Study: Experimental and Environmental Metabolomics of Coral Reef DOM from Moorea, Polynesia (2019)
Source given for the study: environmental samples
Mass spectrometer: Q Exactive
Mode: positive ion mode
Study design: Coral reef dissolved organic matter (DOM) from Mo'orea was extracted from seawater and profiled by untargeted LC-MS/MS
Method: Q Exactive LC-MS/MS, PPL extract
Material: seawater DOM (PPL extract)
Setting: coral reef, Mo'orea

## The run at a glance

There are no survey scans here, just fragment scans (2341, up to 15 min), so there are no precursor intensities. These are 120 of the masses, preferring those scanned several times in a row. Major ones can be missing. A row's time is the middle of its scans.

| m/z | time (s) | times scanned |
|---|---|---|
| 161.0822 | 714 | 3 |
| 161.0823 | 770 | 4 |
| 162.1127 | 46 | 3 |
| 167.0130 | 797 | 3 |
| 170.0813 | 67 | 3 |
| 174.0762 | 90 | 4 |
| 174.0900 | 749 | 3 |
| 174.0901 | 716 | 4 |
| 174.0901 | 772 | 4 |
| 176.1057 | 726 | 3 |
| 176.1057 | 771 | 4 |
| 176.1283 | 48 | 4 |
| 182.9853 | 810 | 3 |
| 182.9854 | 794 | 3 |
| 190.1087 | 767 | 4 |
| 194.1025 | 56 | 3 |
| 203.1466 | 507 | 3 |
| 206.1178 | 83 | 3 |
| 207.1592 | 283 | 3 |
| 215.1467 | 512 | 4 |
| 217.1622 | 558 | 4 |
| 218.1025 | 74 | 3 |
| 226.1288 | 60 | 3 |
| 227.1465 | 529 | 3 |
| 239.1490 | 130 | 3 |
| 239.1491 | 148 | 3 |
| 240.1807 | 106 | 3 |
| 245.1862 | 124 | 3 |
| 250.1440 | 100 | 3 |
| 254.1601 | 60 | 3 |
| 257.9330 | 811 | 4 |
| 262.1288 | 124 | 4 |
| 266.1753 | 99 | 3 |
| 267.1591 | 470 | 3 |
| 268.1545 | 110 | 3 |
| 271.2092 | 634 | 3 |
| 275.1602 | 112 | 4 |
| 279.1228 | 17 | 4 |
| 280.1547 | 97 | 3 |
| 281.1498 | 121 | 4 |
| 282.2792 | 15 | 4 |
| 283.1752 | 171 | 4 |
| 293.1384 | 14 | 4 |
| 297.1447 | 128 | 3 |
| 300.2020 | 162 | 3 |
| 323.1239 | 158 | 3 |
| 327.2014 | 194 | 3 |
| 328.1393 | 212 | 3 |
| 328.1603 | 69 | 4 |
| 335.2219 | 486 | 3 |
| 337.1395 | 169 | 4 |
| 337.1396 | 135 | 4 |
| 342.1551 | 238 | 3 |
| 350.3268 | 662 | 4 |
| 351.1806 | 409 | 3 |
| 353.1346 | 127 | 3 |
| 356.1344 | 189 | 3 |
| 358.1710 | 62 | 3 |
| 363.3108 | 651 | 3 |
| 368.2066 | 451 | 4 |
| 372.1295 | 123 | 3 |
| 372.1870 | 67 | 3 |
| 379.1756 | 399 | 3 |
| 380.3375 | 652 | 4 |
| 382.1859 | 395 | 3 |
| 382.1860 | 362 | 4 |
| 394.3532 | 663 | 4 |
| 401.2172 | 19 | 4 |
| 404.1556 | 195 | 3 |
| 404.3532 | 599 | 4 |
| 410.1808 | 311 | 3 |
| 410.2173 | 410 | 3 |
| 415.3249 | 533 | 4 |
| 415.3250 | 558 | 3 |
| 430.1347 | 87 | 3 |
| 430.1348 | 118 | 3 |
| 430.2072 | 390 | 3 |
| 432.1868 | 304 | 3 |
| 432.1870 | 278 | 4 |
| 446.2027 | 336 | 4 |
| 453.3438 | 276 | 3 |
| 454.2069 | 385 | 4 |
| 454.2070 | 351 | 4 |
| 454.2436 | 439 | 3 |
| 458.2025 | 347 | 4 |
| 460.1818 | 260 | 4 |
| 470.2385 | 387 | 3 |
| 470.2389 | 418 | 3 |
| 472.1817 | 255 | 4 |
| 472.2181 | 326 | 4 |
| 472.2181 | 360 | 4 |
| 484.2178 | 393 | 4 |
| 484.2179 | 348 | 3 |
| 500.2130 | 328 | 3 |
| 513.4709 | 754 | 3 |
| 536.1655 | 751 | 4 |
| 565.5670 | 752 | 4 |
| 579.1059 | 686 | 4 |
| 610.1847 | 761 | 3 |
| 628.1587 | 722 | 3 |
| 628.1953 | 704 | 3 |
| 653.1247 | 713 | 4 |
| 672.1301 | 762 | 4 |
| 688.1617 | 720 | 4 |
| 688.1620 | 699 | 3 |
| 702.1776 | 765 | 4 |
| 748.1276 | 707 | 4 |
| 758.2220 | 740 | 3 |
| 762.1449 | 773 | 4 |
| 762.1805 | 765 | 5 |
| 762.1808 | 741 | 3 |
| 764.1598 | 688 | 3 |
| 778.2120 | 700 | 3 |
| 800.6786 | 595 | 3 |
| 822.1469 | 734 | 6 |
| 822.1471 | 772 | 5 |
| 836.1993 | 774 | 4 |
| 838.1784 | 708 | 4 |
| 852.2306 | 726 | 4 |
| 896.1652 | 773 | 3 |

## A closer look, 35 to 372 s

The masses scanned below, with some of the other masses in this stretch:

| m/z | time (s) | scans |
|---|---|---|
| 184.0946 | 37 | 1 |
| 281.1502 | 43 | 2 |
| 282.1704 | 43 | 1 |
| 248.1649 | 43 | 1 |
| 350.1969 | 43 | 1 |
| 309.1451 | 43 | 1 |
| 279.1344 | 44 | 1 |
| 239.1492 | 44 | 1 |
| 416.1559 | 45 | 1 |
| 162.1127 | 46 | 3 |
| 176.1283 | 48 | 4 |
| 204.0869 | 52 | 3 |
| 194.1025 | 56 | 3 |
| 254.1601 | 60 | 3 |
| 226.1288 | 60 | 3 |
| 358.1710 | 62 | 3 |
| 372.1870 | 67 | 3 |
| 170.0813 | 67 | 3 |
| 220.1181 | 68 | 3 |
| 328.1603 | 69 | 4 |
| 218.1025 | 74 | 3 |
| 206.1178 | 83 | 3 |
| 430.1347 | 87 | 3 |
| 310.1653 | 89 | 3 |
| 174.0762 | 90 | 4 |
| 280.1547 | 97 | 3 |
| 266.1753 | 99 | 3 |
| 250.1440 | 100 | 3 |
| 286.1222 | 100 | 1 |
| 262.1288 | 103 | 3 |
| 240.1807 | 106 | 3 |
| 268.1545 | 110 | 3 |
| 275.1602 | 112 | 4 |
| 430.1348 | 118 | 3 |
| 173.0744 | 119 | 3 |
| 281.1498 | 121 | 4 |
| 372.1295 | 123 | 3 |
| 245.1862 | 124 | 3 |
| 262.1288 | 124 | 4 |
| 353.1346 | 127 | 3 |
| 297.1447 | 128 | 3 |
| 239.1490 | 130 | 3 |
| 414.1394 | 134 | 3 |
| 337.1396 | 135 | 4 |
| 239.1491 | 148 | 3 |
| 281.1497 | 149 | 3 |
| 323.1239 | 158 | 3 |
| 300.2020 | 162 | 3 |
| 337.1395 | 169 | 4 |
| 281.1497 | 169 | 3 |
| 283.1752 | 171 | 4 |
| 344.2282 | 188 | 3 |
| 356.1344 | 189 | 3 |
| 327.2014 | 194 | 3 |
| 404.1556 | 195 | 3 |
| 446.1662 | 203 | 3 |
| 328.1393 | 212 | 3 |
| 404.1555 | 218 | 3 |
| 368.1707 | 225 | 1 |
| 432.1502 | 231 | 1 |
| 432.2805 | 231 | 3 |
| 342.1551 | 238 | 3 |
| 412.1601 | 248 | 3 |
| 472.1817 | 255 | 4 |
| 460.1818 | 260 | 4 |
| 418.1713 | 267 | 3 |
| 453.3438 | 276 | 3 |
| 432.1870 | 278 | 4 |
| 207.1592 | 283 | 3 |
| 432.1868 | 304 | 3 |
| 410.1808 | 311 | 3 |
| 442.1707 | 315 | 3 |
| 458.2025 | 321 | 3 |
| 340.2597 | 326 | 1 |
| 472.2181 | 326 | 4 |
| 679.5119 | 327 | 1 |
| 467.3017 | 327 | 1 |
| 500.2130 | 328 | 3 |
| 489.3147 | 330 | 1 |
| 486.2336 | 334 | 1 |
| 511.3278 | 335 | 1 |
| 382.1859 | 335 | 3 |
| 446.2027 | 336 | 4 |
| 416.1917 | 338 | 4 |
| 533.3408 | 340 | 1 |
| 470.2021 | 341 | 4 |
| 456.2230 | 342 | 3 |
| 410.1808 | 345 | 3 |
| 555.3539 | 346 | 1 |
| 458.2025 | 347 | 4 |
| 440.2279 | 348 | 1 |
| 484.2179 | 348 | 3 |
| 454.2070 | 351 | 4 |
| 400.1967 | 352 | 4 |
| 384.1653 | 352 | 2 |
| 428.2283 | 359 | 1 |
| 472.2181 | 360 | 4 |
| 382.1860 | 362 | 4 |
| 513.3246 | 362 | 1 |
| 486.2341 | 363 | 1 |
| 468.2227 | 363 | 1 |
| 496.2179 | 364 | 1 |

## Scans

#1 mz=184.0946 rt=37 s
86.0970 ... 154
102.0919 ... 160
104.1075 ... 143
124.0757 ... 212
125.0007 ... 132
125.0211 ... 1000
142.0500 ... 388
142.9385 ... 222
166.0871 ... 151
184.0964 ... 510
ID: Losses from the precursor: C3H9N to 125.0211. Low-mass fragments fit 104.1075 C5H14NO+, 102.0919 C5H12NO+, 86.0970 C5H12N+. No confident formula. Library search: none.

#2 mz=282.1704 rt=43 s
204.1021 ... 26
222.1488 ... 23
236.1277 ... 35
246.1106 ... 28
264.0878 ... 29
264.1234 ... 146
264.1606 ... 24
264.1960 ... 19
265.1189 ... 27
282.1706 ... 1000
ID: Ion formula probably C15H24NO4+.

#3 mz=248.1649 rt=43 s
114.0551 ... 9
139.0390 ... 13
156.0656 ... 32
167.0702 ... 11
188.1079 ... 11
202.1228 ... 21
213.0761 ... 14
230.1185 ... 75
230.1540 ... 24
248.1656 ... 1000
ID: Ion formula probably C15H22NO2+.

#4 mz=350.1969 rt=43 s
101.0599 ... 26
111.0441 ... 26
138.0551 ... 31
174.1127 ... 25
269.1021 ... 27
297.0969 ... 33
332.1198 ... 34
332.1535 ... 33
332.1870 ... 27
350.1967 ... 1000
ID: C19H28NO5+; most likely C19H27NO5 as [M+H]+. No structure assigned. A better scan would help confirm this. Estimated probability 0.72.
Peaks:
- 350.1967: C19H28NO5+ (precursor)
- 332.1870: C19H26NO4+ loss of H2O
- 174.1127: C8H16NO3+
- 138.0551: C7H8NO2+
- 111.0441: C6H7O2+
- 101.0599: C5H9O2+

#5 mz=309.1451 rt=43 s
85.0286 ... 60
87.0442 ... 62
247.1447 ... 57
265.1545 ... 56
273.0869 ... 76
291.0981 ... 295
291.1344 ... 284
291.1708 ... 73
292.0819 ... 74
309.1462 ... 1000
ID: Composition C15H21N2O5+; not identified further. A better scan would help confirm this. Estimated probability 0.96.
Peaks:
- 309.1462: C15H21N2O5+ (precursor)
- 291.1344: C15H19N2O4+ loss of H2O
- 265.1545: C14H21N2O3+ loss of CO2
- 247.1447: C14H19N2O2+ loss of CH2O3
- 87.0442: C4H7O2+
- 85.0286: C4H5O2+

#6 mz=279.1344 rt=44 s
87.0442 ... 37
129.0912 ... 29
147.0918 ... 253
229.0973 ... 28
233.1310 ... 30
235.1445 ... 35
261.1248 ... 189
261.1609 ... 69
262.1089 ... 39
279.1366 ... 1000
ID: Losses from the precursor: NH3 to 262.1089, H2O to 261.1248, CO2 to 235.1445, C5H8O4 to 147.0918. Low-mass fragments fit 147.0918 C9H11N2+, 129.0912 C7H13O2+, 87.0442 C4H7O2+. No confident formula. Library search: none.

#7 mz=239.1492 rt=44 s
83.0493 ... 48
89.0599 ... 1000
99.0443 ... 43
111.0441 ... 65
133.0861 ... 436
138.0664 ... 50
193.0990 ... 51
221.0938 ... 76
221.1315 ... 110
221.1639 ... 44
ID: Ranked ion formulas (unconfirmed): C10H23O6+ 0.56. Top candidate: [M+H]+ of C10H22O6. Under C10H23O6+: fragment formulas: 133.0861 C6H13O3+, 111.0441 C6H7O2+, 99.0443 C5H7O2+, 89.0599 C4H9O2+, 83.0493 C5H7O+. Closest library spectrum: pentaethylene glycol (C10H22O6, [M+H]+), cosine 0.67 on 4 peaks; too weak to name it.

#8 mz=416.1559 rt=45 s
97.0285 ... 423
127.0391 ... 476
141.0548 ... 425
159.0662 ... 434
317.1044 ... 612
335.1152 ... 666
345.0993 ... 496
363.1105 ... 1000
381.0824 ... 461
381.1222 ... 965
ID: Composition C18H26NO10+; not identified further. A better scan would help confirm this.

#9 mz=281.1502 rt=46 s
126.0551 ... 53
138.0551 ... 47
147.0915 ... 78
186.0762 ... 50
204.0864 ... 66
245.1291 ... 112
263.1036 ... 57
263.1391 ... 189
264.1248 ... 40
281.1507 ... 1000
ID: Composition C14H21N2O4+; not identified further. A better scan would help confirm this. Estimated probability 0.91.
Peaks:
- 281.1507: C14H21N2O4+ (precursor)
- 263.1391: C14H19N2O3+ loss of H2O
- 245.1291: C14H17N2O2+ loss of 2 H2O
- 186.0762: C8H12NO4+ loss of C6H9N
- 147.0915: C9H11N2+
- 138.0551: C7H8NO2+
- 126.0551: C6H8NO2+

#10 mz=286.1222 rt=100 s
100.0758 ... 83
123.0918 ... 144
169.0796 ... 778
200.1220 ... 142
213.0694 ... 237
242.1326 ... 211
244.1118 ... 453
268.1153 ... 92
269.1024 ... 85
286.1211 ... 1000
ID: C12H20N3O3S+; most likely C12H19N3O3S as [M+H]+. No structure assigned. Estimated probability 0.78.
Peaks:
- 286.1211: C12H20N3O3S+ (precursor)
- 244.1118: C10H18N3O2S+ loss of C2H2O
- 242.1326: C11H20N3OS+ loss of CO2
- 213.0694: C9H13N2O2S+ loss of C3H7NO
- 200.1220: C9H18N3S+ loss of C3H2O3
- 169.0796: C8H13N2S+
- 123.0918: C7H11N2+
- 100.0758: C5H10NO+
Candidates for C12H19N3O3S [M+H]+, with the chance of each:
- CSc1c(CC(C(=O)[O-])N(C)C(C)=O)[n+](C)cn1C (in silico) (0.20)
- something else (0.80)

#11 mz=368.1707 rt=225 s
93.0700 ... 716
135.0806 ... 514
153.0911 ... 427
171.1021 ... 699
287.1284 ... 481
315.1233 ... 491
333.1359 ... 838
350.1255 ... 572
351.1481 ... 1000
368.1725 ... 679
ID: Ion formula probably C18H26NO7+. Estimated probability 0.87.
Peaks:
- 368.1725: C18H26NO7+ (precursor)
- 315.1233: C18H19O5+ loss of 2 H2O + NH3
- 287.1284: C17H19O4+
- 171.1021: C9H15O3+
- 153.0911: C9H13O2+
- 135.0806: C9H11O+
- 93.0700: C7H9+

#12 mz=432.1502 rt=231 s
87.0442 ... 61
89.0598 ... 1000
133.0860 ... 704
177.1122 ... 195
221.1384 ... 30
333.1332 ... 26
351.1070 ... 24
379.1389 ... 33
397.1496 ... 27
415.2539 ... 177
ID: Ion formula probably C18H26NO11+. Estimated probability 0.55.
Peaks:
- 177.1122: C8H17O4+
- 133.0860: C6H13O3+
- 89.0598: C4H9O2+
- 87.0442: C4H7O2+

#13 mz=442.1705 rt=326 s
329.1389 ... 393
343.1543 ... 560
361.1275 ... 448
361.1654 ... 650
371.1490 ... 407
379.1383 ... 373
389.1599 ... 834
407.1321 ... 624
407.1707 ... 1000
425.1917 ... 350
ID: C20H28NO10+; most likely C20H24O10 as [M+NH4]+. No structure assigned. Estimated probability 0.93.
Peaks:
- 379.1383: C19H23O8+ loss of CH5NO2
- 361.1275: C19H21O7+
- 329.1389: C19H21O5+

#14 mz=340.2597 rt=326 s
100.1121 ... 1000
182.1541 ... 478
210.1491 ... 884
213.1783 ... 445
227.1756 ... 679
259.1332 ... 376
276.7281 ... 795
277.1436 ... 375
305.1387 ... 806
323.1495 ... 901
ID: Low-mass fragments fit 100.1121 C6H14N+. No confident formula. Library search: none.

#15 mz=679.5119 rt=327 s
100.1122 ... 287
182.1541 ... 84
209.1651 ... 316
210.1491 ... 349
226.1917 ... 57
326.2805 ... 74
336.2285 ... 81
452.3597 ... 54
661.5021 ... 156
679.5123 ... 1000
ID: [M+H]+ of C36H66N6O6; a weak lead is O=C1CCCCC(=O)NCCCCCCNC(=O)CCCCC(=O)NCCCCCCNC(=O)CCCCC(=O)NCCCCCCN1 or something close to it. Estimated probability 0.51. Class: Lactams.
Peaks:
- 679.5123: C36H67N6O6+ (precursor)
- 661.5021: C36H65N6O5+ loss of H2O
- 452.3597: C24H46N5O3+
- 336.2285: C18H30N3O3+
- 326.2805: C18H36N3O2+
- 226.1917: C12H24N3O+
- 210.1491: C12H20NO2+
- 209.1651: C12H21N2O+
- 182.1541: C11H20NO+
- 100.1122: C6H14N+
Candidates for C36H66N6O6 [M+H]+, with the chance of each:
- O=C1CCCCC(=O)NCCCCCCNC(=O)CCCCC(=O)NCCCCCCNC(=O)CCCCC(=O)NCCCCCCN1 (0.35)
- something else (0.65)

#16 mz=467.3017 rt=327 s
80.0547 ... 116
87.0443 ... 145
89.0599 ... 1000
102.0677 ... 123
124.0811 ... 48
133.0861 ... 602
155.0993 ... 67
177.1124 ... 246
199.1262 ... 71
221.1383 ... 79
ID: Low-mass fragments fit 133.0861 C6H13O3+, 89.0599 C4H9O2+, 87.0443 C4H7O2+. Possible markers: 133.0861 (polyethylene glycol unit), 89.0599 (polyethylene glycol unit). Ranked ion formulas (unconfirmed): C26H43O7+ 0.22. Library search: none.

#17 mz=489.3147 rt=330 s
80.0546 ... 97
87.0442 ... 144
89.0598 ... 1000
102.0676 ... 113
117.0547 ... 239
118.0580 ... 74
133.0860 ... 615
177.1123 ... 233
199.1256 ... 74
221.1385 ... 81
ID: Low-mass fragments fit 133.0860 C6H13O3+, 117.0547 C5H9O3+, 89.0598 C4H9O2+, 87.0442 C4H7O2+. Possible markers: 133.0860 (polyethylene glycol unit), 89.0598 (polyethylene glycol unit). No confident formula. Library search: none.

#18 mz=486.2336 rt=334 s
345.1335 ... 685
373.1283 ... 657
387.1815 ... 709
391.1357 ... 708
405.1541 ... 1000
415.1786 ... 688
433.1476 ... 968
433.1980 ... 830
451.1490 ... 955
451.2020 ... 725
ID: C23H36NO10+; most likely C23H32O10 as [M+NH4]+. No structure assigned.

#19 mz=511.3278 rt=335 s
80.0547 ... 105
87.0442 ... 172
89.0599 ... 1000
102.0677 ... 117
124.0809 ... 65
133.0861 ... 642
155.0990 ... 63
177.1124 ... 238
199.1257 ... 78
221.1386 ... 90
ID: Low-mass fragments fit 133.0861 C6H13O3+, 89.0599 C4H9O2+, 87.0442 C4H7O2+. Possible markers: 133.0861 (polyethylene glycol unit), 89.0599 (polyethylene glycol unit). Ranked ion formulas (unconfirmed): C28H47O8+ 0.21. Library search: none.

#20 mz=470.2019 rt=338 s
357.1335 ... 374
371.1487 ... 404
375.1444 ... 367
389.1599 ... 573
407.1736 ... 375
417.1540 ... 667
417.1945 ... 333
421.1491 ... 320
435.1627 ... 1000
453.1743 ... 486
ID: C22H32NO10+; most likely C22H28O10 as [M+NH4]+. No structure assigned. Estimated probability 0.94.
Peaks:
- 453.1743: C22H29O10+ loss of NH3
- 421.1491: C21H25O9+
- 417.1540: C22H25O8+ loss of 2 H2O + NH3
- 389.1599: C21H25O7+
- 375.1444: C20H23O7+
- 371.1487: C21H23O6+
- 357.1335: C20H21O6+

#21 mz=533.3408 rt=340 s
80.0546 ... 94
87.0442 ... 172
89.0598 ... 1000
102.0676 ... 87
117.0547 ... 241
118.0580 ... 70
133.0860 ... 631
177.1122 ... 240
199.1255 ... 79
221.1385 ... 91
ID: Low-mass fragments fit 133.0860 C6H13O3+, 117.0547 C5H9O3+, 89.0598 C4H9O2+, 87.0442 C4H7O2+. Possible markers: 133.0860 (polyethylene glycol unit), 89.0598 (polyethylene glycol unit). No confident formula. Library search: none.

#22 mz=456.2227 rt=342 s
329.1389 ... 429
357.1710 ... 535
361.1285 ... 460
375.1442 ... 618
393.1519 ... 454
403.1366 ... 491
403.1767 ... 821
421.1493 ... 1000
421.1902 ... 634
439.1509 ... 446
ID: C22H34NO9+; most likely C22H30O9 as [M+NH4]+. No structure assigned. Estimated probability 0.96.
Peaks:
- 403.1767: C22H27O7+ loss of 2 H2O + NH3
- 375.1442: C20H23O7+
- 361.1285: C19H21O7+
- 357.1710: C21H25O5+
- 329.1389: C19H21O5+

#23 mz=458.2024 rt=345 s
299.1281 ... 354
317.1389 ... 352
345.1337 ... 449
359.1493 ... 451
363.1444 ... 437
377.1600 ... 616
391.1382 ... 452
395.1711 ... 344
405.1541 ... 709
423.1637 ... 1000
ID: C21H32NO10+; most likely C21H28O10 as [M+NH4]+. No structure assigned. Estimated probability 0.97.
Peaks:
- 405.1541: C21H25O8+ loss of 2 H2O + NH3
- 395.1711: C20H27O8+ loss of CH5NO2
- 391.1382: C20H23O8+
- 377.1600: C20H25O7+
- 363.1444: C19H23O7+
- 359.1493: C20H23O6+
- 345.1337: C19H21O6+
- 317.1389: C18H21O5+
- 299.1281: C18H19O4+

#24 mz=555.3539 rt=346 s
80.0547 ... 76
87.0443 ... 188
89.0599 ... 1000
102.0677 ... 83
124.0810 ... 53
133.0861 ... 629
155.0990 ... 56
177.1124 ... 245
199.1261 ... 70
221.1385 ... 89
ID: Low-mass fragments fit 133.0861 C6H13O3+, 89.0599 C4H9O2+, 87.0443 C4H7O2+. Possible markers: 133.0861 (polyethylene glycol unit), 89.0599 (polyethylene glycol unit). Ranked ion formulas (unconfirmed): C30H51O9+ 0.46. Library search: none.

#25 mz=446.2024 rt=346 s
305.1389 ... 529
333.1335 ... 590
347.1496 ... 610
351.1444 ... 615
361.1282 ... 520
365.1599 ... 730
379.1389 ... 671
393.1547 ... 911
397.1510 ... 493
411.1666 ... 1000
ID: C20H32NO10+; most likely C20H28O10 as [M+NH4]+. No structure assigned. Estimated probability 0.90.
Peaks:
- 411.1666: C20H27O9+ loss of H2O + NH3
- 397.1510: C19H25O9+
- 393.1547: C20H25O8+ loss of 2 H2O + NH3
- 379.1389: C19H23O8+
- 365.1599: C19H25O7+
- 361.1282: C19H21O7+
- 351.1444: C18H23O7+
- 347.1496: C19H23O6+
- 333.1335: C18H21O6+
- 305.1389: C17H21O5+

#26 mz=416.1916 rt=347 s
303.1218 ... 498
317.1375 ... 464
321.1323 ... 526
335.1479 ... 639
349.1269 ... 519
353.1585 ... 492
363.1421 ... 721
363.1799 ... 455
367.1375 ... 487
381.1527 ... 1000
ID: C19H30NO9+; most likely C19H26O9 as [M+NH4]+. No structure assigned.

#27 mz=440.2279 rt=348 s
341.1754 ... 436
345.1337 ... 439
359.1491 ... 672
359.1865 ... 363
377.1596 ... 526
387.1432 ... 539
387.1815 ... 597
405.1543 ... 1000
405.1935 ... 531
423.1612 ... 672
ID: C22H34NO8+; most likely C22H30O8 as [M+NH4]+. No structure assigned. Estimated probability 0.94.
Peaks:
- 387.1815: C22H27O6+ loss of 2 H2O + NH3
- 377.1596: C20H25O7+
- 359.1865: C21H27O5+
- 359.1491: C20H23O6+
- 345.1337: C19H21O6+
- 341.1754: C21H25O4+

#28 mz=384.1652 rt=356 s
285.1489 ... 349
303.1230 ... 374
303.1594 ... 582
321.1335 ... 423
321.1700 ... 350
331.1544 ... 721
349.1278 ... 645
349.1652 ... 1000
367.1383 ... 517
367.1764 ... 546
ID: C18H26NO8+; most likely C18H22O8 as [M+NH4]+. No structure assigned. Estimated probability 0.98.
Peaks:
- 367.1383: C18H23O8+ loss of NH3
- 349.1278: C18H21O7+ loss of H2O + NH3
- 321.1335: C17H21O6+ loss of CH5NO2
- 303.1230: C17H19O5+

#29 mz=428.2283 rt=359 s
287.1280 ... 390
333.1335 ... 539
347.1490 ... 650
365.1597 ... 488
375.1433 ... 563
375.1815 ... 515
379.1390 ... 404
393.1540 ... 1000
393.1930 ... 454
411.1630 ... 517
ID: C21H34NO8+; most likely C21H30O8 as [M+NH4]+. No structure assigned. Estimated probability 0.96.
Peaks:
- 375.1815: C21H27O6+ loss of 2 H2O + NH3
- 365.1597: C19H25O7+
- 347.1490: C19H23O6+
- 333.1335: C18H21O6+

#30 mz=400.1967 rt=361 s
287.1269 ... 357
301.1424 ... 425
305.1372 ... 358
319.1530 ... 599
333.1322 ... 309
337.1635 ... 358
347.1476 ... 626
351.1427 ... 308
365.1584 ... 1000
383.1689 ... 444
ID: C19H30NO8+; most likely C19H26O8 as [M+NH4]+. No structure assigned.

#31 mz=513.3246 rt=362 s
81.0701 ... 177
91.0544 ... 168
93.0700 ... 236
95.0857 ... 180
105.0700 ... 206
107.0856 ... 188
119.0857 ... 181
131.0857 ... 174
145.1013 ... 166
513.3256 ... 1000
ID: Ranked ion formulas (unconfirmed): C28H49O6S+ 0.85. Top candidate: [M+H]+ of C28H48O6S. Under C28H49O6S+: peaks explained: 145.1013 C11H13+, 131.0857 C10H11+, 119.0857 C9H11+, 107.0856 C8H11+, 105.0700 C8H9+, 95.0857 C7H11+, 93.0700 C7H9+, 91.0544 C7H7+, 81.0701 C6H9+. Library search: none.

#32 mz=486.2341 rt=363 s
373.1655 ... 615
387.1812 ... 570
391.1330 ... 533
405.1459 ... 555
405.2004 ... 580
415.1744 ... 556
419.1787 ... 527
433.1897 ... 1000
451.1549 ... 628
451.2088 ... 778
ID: Composition C23H36NO10+; not identified further. Estimated probability 0.99.
Peaks:
- 419.1787: C18H29NO10+•
- 415.1744: C23H27O7+
- 405.2004: C18H31NO9+•
- 387.1812: C22H27O6+
- 373.1655: C21H25O6+

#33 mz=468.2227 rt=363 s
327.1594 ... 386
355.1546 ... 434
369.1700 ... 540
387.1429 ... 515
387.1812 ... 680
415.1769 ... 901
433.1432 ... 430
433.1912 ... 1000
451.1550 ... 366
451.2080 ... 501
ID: Composition C23H34NO9+; not identified further. Estimated probability 0.99.
Peaks:
- 415.1769: C23H27O7+ loss of 2 H2O + NH3
- 387.1812: C22H27O6+
- 387.1429: C21H23O7+
- 369.1700: C22H25O5+
- 355.1546: C21H23O5+
- 327.1594: C20H23O4+

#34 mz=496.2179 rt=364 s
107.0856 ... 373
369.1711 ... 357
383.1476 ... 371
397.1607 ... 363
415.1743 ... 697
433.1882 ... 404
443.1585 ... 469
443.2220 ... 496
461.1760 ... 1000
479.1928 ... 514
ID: Composition C24H34NO10+; not identified further. Estimated probability 0.99.
Peaks:
- 479.1928: C24H31O10+ loss of NH3
- 415.1743: C23H27O7+
- 369.1711: C22H25O5+
- 107.0856: C8H11+

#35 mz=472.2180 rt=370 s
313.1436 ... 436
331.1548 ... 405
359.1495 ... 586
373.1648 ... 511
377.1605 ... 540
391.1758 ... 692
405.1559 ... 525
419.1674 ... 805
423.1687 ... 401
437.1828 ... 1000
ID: C22H34NO10+; most likely C22H30O10 as [M+NH4]+. No structure assigned. Estimated probability 0.92.
Peaks:
- 405.1559: C21H25O8+
- 391.1758: C21H27O7+
- 377.1605: C20H25O7+
- 373.1648: C21H25O6+
- 359.1495: C20H23O6+
- 331.1548: C19H23O5+
- 313.1436: C19H21O4+

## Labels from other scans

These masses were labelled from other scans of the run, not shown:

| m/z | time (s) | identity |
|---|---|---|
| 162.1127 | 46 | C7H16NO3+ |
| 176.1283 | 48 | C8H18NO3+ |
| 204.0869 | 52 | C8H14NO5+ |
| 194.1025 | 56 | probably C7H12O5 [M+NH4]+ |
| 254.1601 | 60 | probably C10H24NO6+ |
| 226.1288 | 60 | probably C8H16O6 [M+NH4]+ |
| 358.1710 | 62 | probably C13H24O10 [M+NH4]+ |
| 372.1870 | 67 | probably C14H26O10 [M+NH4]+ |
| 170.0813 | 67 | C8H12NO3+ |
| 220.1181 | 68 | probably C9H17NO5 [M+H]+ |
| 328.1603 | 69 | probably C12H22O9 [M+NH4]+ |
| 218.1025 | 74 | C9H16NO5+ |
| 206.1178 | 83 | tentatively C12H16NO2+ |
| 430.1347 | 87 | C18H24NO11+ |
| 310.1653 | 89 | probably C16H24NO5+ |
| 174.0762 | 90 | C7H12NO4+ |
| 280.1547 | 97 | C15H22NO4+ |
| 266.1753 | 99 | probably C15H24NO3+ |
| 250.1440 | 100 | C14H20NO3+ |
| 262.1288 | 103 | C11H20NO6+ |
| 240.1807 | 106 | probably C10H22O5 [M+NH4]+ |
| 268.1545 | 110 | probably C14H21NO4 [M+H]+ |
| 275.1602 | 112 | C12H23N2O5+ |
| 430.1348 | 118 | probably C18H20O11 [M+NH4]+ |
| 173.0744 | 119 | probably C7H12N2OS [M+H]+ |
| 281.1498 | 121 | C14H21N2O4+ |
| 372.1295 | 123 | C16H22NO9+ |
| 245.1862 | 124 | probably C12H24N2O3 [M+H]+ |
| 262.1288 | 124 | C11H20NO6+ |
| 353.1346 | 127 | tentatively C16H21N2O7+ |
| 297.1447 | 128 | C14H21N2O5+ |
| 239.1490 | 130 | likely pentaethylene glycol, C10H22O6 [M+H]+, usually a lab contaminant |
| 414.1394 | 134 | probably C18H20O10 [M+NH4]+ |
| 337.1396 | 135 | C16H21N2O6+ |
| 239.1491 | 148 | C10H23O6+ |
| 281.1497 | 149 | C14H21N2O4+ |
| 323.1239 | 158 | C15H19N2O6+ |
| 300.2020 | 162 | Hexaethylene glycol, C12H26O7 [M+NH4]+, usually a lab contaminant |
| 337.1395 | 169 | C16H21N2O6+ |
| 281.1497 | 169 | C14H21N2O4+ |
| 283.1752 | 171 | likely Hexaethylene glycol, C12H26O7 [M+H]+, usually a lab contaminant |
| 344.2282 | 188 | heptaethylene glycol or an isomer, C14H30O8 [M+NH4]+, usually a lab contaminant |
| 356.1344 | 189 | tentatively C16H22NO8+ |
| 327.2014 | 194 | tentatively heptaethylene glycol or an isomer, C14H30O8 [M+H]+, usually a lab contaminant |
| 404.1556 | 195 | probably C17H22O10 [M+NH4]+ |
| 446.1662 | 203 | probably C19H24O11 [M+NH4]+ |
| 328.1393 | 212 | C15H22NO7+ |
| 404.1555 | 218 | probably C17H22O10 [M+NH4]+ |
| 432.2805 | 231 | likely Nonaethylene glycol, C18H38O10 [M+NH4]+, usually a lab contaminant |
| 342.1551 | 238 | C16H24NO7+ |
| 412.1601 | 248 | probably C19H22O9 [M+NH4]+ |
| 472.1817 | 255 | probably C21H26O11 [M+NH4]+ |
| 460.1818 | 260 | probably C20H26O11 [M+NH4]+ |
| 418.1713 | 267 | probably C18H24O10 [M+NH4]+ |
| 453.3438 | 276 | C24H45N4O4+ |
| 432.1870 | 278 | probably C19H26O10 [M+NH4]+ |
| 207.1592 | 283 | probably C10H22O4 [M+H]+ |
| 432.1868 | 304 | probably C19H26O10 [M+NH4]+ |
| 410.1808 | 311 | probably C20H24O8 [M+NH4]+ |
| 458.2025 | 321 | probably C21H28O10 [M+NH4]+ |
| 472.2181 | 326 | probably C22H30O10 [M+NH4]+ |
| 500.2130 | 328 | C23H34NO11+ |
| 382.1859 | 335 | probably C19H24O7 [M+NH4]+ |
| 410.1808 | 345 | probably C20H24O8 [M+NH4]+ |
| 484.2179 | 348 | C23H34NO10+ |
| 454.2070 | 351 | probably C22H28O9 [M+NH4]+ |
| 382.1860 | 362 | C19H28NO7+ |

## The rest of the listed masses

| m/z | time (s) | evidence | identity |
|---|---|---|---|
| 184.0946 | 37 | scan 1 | no label |
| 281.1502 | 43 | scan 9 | probably C14H21N2O4+ |
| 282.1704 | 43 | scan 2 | tentatively C15H24NO4+ |
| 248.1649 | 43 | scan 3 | tentatively C15H22NO2+ |
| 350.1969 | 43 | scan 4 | probably C19H27NO5 [M+H]+ |
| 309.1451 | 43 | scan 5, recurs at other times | probably C15H21N2O5+ (perhaps background, or a peak's tail) |
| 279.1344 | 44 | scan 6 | no label |
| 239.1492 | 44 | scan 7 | no label |
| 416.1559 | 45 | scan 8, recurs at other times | probably C18H26NO10+ (perhaps background, or a peak's tail) |
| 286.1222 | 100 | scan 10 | probably C12H19N3O3S [M+H]+ |
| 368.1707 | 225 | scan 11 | tentatively C18H26NO7+ |
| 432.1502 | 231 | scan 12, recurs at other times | tentatively C18H26NO11+ (perhaps background, or a peak's tail) |
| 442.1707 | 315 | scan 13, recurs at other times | probably C20H24O10 [M+NH4]+ (perhaps background, or a peak's tail) |
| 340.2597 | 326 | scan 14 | no label |
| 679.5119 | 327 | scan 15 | tentatively O=C1CCCCC(=O)NCCCCCCNC(=O)CCCCC(=O)NCCCCCCNC(=O)CCCCC(=O)NCCCCCCN1 or an isomer, C36H66N6O6 [M+H]+, usually a lab contaminant |
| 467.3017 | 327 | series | likely an ethoxylated polymer, in a series with steps of C2H4O |
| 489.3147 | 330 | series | likely an ethoxylated polymer, in a series with steps of C2H4O |
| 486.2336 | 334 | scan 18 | probably C23H32O10 [M+NH4]+ |
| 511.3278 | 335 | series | likely an ethoxylated polymer, in a series with steps of C2H4O |
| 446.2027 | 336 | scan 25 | probably C20H28O10 [M+NH4]+ |
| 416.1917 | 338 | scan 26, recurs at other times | probably C19H26O9 [M+NH4]+ (perhaps background, or a peak's tail) |
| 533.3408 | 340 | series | likely an ethoxylated polymer, in a series with steps of C2H4O |
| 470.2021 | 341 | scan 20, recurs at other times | probably C22H28O10 [M+NH4]+ (perhaps background, or a peak's tail) |
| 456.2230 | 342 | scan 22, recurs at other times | probably C22H30O9 [M+NH4]+ (perhaps background, or a peak's tail) |
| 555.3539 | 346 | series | likely an ethoxylated polymer, in a series with steps of C2H4O |
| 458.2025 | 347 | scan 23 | probably C21H28O10 [M+NH4]+ |
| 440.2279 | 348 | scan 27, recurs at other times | probably C22H30O8 [M+NH4]+ (perhaps background, or a peak's tail) |
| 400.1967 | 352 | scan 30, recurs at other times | probably C19H26O8 [M+NH4]+ (perhaps background, or a peak's tail) |
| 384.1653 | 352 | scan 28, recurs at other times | probably C18H22O8 [M+NH4]+ (perhaps background, or a peak's tail) |
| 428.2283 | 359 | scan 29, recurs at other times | probably C21H30O8 [M+NH4]+ (perhaps background, or a peak's tail) |
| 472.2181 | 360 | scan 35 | probably C22H30O10 [M+NH4]+ |
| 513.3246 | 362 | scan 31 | no label |
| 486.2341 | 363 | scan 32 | C23H36NO10+ |
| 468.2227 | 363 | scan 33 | C23H34NO9+ |
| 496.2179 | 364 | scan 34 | C24H34NO10+ |